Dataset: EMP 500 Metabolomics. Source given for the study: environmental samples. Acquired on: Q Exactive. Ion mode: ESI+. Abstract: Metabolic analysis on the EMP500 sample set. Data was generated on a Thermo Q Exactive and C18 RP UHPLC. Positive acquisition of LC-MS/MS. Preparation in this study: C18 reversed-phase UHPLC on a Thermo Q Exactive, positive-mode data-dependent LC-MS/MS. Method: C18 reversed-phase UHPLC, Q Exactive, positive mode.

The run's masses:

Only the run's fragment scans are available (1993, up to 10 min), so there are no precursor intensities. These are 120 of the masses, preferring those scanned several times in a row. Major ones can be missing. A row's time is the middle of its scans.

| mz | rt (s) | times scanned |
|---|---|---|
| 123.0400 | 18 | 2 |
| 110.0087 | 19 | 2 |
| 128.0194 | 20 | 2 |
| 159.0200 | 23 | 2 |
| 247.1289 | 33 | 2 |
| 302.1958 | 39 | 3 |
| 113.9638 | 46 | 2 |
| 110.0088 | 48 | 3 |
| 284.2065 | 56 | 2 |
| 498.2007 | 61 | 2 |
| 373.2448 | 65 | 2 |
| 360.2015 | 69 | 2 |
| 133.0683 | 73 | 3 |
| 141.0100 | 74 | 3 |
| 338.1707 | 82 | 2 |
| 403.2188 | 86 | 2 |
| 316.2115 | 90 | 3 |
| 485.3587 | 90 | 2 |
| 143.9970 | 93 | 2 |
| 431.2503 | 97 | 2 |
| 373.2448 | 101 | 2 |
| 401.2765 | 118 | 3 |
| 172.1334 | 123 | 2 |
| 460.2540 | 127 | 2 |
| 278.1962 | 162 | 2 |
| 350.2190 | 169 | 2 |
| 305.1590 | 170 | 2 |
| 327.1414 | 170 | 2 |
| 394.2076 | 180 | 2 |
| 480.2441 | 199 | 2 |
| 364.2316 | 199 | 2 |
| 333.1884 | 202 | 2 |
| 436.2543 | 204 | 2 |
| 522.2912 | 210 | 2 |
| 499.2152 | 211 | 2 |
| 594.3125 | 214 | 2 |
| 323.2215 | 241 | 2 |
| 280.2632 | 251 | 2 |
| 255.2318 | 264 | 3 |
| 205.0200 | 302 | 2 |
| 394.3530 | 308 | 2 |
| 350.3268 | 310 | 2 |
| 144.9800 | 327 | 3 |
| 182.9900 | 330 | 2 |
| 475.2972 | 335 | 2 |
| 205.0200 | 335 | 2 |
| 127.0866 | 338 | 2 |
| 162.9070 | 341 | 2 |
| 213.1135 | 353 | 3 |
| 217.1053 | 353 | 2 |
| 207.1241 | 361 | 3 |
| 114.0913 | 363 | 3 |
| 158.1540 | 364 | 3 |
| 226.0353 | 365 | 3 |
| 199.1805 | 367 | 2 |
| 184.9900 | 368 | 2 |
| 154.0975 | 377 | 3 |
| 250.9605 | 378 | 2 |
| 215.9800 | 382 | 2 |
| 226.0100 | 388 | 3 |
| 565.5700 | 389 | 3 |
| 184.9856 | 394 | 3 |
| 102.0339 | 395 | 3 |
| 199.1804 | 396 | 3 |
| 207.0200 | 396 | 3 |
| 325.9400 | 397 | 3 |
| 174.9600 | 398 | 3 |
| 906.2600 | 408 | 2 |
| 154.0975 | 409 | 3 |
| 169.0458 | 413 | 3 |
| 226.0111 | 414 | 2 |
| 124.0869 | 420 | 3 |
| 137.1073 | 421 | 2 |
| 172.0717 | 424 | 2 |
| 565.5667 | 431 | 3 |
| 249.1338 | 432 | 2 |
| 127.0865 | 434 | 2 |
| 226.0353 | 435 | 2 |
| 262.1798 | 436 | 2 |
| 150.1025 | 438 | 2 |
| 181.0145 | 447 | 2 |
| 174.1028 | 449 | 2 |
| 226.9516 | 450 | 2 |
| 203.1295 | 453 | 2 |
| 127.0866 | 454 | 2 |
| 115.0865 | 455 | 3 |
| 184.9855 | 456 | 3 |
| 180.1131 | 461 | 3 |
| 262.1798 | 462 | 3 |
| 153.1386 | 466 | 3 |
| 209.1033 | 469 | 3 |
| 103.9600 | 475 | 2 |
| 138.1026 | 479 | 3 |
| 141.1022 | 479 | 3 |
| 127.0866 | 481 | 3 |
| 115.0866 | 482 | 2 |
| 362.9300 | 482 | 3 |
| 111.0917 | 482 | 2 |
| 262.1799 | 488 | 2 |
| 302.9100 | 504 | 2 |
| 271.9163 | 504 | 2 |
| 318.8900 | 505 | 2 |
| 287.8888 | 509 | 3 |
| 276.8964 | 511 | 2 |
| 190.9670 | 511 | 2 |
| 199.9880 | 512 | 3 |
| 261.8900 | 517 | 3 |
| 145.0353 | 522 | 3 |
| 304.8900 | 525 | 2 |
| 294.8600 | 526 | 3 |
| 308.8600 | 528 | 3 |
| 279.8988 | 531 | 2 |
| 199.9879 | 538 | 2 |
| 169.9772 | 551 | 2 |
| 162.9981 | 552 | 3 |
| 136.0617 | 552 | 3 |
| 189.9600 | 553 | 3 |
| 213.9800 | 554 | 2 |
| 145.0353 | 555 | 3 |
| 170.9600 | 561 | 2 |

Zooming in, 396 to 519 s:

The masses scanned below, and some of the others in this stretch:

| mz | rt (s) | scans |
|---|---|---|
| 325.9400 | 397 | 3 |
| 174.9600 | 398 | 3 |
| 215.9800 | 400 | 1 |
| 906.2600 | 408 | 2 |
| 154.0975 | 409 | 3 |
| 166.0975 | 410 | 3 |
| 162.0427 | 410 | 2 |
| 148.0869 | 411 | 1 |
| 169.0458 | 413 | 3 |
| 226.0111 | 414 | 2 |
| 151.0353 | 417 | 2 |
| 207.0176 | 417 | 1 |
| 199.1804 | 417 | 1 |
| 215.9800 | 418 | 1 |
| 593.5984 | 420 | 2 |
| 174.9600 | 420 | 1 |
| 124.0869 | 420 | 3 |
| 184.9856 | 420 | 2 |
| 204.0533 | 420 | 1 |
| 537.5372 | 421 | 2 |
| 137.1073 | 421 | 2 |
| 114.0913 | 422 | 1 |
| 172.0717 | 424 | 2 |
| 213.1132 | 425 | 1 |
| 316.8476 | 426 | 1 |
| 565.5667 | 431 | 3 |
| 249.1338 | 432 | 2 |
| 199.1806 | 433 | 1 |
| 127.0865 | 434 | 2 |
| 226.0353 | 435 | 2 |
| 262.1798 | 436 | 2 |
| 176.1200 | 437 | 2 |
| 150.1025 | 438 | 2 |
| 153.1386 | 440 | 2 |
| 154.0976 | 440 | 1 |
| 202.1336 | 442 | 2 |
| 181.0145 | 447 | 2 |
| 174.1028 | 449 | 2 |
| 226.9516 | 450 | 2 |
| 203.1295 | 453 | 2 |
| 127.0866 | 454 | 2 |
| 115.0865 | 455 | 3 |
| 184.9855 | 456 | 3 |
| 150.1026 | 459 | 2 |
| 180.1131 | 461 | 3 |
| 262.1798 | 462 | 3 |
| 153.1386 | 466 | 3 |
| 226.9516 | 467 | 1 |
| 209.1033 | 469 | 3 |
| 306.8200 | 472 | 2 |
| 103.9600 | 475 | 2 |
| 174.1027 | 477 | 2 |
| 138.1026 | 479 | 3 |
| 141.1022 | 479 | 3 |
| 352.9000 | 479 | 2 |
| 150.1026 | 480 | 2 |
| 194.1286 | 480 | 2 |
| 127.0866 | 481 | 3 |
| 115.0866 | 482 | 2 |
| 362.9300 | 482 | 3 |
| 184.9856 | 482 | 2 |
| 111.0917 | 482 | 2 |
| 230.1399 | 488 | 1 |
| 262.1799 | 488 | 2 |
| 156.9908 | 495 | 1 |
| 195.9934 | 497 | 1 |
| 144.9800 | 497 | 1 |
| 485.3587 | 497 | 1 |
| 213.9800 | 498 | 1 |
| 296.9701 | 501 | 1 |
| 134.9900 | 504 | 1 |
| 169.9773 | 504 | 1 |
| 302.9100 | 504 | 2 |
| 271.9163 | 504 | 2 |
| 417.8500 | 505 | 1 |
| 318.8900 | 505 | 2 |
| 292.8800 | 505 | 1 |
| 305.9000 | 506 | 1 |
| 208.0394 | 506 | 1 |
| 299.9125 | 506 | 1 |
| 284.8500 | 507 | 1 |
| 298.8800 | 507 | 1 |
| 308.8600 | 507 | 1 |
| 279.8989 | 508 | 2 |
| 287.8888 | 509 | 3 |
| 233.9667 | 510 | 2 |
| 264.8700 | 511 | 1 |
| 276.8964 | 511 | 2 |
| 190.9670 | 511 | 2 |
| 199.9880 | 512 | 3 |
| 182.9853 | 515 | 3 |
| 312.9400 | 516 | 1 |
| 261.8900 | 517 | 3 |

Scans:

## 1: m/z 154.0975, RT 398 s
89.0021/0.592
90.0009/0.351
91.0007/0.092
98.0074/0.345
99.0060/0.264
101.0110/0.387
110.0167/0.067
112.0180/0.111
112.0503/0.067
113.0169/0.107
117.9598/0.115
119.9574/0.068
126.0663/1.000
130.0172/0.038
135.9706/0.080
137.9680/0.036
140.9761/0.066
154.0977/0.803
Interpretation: Likely formula C7H11N3O ([M+H]+, ion C7H12N3O+). Much of the strong signal is not assigned to this ion.

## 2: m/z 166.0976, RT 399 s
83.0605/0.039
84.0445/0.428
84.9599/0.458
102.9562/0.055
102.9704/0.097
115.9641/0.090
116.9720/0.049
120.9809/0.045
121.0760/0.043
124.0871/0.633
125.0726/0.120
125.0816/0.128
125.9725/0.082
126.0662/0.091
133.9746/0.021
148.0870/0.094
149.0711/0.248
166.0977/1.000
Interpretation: Likely formula C8H11N3O ([M+H]+, ion C8H12N3O+). A better scan would help confirm this.
Peak assignments: 83.0605 C4H7N2+ loss of C4H5NO; 84.0445 C4H6NO+ loss of C4H6N2; 121.0760 C7H9N2+ loss of CH3NO; 124.0871 C6H10N3+ loss of C2H2O; 126.0662 C5H8N3O+ loss of C3H4; 148.0870 C8H10N3+ loss of H2O; 149.0711 C8H9N2O+ loss of NH3; 166.0977 C8H12N3O+ precursor

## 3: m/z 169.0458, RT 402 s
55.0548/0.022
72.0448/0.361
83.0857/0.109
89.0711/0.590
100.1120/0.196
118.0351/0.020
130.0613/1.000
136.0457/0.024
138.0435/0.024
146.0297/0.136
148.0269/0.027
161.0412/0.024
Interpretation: Not annotated.

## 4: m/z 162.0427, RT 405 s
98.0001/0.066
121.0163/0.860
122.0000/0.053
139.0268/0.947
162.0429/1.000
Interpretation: Ion formula C6H9KN3+; adduct and structure open. This ion alone may not settle the call.

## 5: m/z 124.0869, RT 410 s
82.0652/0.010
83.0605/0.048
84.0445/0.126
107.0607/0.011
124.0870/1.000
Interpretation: Ion formula C6H10N3+; adduct and structure open.

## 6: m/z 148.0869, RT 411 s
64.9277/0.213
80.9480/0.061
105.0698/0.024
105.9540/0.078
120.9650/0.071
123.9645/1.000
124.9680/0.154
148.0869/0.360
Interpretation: Best ion formula, uncertain: C8H10N3+. Much of the strong signal is not assigned to this ion.

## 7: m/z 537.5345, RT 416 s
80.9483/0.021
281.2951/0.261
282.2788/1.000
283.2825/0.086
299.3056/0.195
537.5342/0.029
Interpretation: [M+H]+ of C34H68N2O2; a weak lead is N-[2-(hexadecanoylamino)ethyl]hexadecanamide, CCCCCCCCCCCCCCCC(=O)NCCNC(=O)CCCCCCCCCCCCCCC or something close to it.
Peak assignments: 281.2951 C18H37N2+; 282.2788 C18H36NO+; 299.3056 C18H39N2O+; 537.5342 C34H69N2O2+ precursor

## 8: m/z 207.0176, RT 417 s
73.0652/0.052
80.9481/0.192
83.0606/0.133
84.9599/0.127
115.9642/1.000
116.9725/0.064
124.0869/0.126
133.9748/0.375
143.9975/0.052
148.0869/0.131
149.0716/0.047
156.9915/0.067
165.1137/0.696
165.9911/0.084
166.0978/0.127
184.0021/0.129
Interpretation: Likely inorganic or metal-containing ion. A better scan would help confirm this.

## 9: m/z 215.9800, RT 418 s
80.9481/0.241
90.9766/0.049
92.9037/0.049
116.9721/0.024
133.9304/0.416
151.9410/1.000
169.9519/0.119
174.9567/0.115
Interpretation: Likely inorganic or metal-containing ion.

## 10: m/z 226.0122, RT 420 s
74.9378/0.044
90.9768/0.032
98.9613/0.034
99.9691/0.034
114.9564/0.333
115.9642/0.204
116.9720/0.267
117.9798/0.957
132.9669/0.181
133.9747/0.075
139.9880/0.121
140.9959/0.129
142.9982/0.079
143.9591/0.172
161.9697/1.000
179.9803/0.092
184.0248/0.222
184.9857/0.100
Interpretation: Likely inorganic or metal-containing ion.

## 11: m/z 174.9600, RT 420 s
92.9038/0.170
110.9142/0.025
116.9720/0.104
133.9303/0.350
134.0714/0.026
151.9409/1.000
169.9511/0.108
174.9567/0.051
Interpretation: Likely inorganic or metal-containing ion.

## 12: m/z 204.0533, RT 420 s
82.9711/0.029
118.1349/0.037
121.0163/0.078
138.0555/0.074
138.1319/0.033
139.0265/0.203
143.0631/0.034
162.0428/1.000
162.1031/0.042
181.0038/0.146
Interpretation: Likely formula C8H11N3O ([M+K]+, ion C8H11KN3O+). This ion alone may not settle the call.
Peak assignments: 121.0163 C4H6KN2+ loss of C4H5NO; 139.0265 C4H8KN2O+ loss of C4H3N; 162.0428 C6H9KN3+ loss of C2H2O

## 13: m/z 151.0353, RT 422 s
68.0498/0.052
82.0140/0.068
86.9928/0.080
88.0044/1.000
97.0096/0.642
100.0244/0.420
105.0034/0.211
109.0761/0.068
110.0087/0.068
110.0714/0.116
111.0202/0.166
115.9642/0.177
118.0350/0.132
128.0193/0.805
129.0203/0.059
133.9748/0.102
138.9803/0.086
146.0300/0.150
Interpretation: Probably not a sample metabolite as such: magnesium adduct ion, MgC5H7N2O2+. A better scan would help confirm this.

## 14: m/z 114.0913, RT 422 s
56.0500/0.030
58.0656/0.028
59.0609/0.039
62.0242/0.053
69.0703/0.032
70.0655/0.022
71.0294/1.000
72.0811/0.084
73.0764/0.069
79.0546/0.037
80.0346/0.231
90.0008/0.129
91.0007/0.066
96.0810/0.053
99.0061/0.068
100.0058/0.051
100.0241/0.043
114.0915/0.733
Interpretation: Ion formula C6H12NO+; adduct and structure open. Much of the strong signal is not assigned to this ion.

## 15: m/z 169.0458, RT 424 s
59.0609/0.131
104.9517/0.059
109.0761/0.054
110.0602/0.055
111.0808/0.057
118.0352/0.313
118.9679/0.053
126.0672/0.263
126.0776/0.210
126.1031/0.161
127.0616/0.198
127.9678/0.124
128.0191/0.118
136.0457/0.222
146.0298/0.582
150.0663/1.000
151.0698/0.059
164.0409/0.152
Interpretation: Not annotated.

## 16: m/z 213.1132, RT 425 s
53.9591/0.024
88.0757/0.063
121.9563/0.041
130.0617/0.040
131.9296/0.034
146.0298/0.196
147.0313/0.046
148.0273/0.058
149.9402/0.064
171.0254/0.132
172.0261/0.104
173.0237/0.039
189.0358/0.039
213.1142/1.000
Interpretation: Ion formula C12H13N4+; adduct and structure open. This ion alone may not settle the call.

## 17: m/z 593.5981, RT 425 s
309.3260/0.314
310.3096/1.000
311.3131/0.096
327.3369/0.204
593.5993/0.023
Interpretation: [M+H]+ of C38H76N2O2; probably CCCCCCCCCCCCCCCCCC(=O)NCCNC(=O)CCCCCCCCCCCCCCCCC or a near isomer. Likely class: Fatty Acyls.
Peak assignments: 309.3260 C20H41N2+; 310.3096 C20H40NO+; 327.3369 C20H43N2O+; 593.5993 C38H77N2O2+ precursor

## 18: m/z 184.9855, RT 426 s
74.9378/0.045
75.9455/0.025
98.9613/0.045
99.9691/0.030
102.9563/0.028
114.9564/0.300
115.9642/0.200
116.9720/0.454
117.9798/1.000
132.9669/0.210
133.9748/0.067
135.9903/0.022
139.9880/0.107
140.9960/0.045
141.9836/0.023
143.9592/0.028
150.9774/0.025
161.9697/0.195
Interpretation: Likely inorganic or metal-containing ion.

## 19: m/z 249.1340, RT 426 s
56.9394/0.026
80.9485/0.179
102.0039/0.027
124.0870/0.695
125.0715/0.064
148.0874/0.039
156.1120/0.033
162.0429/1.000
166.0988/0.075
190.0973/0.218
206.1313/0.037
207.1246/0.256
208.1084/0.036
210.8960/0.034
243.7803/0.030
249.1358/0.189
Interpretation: Best ion formula, uncertain: C12H17N4O2+. This ion alone may not settle the call.
Peak assignments: 124.0870 C6H10N3+; 125.0715 C6H9N2O+; 162.0429 C8H6N2O2+•; 190.0973 C10H12N3O+ loss of C2H5NO; 207.1246 C10H15N4O+ loss of C2H2O; 249.1358 C12H17N4O2+ precursor

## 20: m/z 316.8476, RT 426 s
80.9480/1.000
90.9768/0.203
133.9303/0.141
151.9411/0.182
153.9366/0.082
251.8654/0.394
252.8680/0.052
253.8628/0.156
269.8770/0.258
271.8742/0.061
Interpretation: Likely inorganic or metal-containing ion.

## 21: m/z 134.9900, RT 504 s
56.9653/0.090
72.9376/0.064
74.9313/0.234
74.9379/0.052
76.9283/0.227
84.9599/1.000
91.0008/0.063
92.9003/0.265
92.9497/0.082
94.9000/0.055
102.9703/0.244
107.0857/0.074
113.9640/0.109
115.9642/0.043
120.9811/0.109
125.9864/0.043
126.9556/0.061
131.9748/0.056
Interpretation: Likely inorganic or metal-containing ion.

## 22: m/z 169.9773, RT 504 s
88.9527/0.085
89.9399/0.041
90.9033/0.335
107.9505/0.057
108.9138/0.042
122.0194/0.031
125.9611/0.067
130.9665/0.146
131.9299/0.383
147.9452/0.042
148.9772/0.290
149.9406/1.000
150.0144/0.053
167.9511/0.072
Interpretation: Likely inorganic or metal-containing ion.

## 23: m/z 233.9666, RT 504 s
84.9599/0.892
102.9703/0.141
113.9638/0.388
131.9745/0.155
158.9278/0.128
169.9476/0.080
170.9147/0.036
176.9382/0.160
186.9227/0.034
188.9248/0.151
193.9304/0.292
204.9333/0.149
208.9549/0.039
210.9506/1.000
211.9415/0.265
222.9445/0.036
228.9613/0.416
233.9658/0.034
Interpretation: Likely inorganic or metal-containing ion.

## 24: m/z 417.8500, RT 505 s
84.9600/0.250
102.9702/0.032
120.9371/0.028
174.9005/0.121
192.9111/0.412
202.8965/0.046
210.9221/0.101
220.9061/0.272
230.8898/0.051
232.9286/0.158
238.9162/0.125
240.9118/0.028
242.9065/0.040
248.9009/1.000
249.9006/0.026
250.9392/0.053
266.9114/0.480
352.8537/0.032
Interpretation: Likely inorganic or metal-containing ion.

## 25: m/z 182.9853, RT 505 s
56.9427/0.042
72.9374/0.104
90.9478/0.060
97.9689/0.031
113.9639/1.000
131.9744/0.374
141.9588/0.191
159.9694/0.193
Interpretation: Likely inorganic or metal-containing ion.

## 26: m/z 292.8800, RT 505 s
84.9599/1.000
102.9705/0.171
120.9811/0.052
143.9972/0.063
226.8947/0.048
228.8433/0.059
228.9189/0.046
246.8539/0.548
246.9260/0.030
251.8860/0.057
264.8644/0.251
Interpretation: Likely inorganic or metal-containing ion.

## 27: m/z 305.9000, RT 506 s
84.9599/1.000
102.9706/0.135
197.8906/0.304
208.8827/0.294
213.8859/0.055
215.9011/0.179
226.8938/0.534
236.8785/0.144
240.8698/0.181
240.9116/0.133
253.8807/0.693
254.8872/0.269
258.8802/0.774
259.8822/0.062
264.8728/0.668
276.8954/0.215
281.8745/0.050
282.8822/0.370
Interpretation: Likely inorganic or metal-containing ion.

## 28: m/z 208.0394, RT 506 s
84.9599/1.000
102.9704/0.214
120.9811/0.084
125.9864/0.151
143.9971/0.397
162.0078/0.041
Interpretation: Probably not a sample metabolite as such: calcium adduct ion, CaC7H10N3O2+.

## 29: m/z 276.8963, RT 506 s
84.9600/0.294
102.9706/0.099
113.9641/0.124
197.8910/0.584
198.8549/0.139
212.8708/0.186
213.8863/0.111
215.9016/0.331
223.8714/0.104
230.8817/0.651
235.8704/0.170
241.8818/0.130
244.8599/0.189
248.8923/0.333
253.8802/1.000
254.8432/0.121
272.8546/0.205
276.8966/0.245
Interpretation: Likely inorganic or metal-containing ion.

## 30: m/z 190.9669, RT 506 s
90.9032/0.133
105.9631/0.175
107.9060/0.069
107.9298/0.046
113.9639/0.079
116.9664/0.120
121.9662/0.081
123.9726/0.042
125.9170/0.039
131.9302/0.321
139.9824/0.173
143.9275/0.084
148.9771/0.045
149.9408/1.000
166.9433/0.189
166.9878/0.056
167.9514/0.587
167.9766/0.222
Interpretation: Likely inorganic or metal-containing ion.

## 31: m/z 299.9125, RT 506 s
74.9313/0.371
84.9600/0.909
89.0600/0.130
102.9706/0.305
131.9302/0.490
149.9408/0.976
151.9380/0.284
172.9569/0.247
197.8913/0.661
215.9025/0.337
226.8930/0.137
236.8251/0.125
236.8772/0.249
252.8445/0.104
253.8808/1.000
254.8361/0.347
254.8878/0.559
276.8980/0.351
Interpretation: Likely inorganic or metal-containing ion.

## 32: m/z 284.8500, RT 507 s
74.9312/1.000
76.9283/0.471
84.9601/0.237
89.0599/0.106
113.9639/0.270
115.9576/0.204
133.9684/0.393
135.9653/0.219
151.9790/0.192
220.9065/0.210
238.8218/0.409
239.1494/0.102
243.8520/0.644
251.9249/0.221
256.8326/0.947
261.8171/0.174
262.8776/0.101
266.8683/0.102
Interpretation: Likely inorganic or metal-containing ion.

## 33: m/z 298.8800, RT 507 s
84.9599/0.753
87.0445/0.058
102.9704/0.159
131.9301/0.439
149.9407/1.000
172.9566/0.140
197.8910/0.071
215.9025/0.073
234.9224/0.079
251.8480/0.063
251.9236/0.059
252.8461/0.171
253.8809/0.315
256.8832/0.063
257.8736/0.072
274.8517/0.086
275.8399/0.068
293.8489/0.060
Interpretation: Likely inorganic or metal-containing ion.

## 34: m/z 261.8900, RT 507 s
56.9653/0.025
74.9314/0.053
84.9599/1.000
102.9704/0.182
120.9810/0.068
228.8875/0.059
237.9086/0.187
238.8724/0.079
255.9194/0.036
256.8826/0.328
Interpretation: Likely inorganic or metal-containing ion.

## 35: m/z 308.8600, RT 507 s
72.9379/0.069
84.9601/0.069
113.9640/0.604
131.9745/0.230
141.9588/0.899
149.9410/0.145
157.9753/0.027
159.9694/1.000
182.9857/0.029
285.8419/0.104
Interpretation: Likely inorganic or metal-containing ion.

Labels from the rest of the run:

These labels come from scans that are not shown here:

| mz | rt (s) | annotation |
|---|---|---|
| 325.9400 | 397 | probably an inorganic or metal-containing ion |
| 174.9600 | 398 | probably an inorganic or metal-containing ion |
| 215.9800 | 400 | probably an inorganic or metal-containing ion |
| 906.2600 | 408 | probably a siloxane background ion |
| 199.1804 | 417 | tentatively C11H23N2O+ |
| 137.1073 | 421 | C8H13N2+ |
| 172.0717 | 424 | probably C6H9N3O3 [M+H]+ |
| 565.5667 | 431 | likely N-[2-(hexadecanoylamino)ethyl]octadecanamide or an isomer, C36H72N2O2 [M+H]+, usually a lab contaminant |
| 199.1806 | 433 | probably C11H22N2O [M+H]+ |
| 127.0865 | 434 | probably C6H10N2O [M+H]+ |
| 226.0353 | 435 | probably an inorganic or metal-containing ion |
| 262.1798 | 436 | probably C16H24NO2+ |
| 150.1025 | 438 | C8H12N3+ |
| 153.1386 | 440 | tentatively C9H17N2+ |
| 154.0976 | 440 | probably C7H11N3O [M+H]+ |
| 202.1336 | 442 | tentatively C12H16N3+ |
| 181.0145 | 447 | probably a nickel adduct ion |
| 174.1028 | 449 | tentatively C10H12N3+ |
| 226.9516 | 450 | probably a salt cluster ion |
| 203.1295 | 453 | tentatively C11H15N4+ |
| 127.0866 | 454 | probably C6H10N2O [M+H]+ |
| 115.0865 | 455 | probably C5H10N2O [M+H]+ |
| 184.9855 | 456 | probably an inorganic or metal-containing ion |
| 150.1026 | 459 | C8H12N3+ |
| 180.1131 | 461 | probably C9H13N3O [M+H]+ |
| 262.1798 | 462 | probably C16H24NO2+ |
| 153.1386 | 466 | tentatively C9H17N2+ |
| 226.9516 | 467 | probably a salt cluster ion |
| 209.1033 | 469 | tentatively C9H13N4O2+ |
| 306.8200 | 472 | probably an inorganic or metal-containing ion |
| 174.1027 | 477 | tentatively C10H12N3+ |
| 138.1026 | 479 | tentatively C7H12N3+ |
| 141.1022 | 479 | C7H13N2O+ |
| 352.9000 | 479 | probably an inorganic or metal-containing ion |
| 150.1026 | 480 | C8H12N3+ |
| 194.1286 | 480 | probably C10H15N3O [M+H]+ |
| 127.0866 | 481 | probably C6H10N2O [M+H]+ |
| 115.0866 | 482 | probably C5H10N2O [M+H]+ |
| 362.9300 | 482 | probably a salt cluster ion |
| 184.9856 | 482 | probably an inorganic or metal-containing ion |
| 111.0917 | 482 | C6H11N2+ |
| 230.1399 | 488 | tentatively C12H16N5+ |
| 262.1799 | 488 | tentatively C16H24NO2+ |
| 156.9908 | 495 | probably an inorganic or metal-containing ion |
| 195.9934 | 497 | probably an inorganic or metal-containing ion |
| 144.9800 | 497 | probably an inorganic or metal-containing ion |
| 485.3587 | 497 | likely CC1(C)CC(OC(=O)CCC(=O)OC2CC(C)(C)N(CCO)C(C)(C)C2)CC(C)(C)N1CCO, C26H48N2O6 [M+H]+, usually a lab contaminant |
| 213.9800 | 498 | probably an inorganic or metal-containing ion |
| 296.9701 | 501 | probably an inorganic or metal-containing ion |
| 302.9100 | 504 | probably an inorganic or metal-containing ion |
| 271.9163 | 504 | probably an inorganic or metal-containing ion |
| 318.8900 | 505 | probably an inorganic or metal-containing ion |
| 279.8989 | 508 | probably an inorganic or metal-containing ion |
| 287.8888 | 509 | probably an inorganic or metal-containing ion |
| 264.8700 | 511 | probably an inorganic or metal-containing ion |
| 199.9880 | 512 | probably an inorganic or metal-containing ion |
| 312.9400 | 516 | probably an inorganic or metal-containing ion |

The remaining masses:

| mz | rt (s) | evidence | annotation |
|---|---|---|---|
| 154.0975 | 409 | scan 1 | probably C7H11N3O [M+H]+ (the spectrum may be mixed) |
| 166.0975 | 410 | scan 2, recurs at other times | probably C8H11N3O [M+H]+ (perhaps background, or a peak's tail) |
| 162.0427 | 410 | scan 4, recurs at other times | probably C6H9KN3+ (perhaps background, or a peak's tail) |
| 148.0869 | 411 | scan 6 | tentatively C8H10N3+ (the spectrum may be mixed) |
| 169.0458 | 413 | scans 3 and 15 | no label |
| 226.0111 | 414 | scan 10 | probably an inorganic or metal-containing ion |
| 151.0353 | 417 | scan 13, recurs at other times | probably a magnesium adduct ion (perhaps background, or a peak's tail) |
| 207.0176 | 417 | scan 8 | probably an inorganic or metal-containing ion |
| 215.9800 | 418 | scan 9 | probably an inorganic or metal-containing ion |
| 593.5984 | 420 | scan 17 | likely CCCCCCCCCCCCCCCCCC(=O)NCCNC(=O)CCCCCCCCCCCCCCCCC or an isomer, C38H76N2O2 [M+H]+, usually a lab contaminant |
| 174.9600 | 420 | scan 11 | probably an inorganic or metal-containing ion |
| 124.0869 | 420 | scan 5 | probably C6H10N3+ |
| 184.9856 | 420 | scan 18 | probably an inorganic or metal-containing ion |
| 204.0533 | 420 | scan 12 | probably C8H11N3O [M+K]+ |
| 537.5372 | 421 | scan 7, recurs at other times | tentatively N-[2-(hexadecanoylamino)ethyl]hexadecanamide or an isomer, C34H68N2O2 [M+H]+, usually a lab contaminant (perhaps background, or a peak's tail) |
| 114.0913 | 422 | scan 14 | probably C6H12NO+ (the spectrum may be mixed) |
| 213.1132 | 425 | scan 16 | probably C12H13N4+ |
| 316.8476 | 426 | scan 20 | probably an inorganic or metal-containing ion |
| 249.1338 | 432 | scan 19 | tentatively C12H17N4O2+ |
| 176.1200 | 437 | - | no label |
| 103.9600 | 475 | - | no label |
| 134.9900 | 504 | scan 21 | probably an inorganic or metal-containing ion |
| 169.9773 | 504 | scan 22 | probably an inorganic or metal-containing ion |
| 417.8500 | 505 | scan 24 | probably an inorganic or metal-containing ion |
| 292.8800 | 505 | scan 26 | probably an inorganic or metal-containing ion |
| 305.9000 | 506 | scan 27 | probably an inorganic or metal-containing ion |
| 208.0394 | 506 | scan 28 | probably a calcium adduct ion |
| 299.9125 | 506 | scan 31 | probably an inorganic or metal-containing ion |
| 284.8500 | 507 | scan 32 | probably an inorganic or metal-containing ion |
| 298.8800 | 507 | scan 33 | probably an inorganic or metal-containing ion |
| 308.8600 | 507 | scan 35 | probably an inorganic or metal-containing ion |
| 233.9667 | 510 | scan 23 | probably an inorganic or metal-containing ion |
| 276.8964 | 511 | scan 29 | probably an inorganic or metal-containing ion |
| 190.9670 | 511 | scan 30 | probably an inorganic or metal-containing ion |
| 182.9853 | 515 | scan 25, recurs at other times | probably an inorganic or metal-containing ion (perhaps background, or a peak's tail) |
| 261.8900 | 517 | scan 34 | probably an inorganic or metal-containing ion |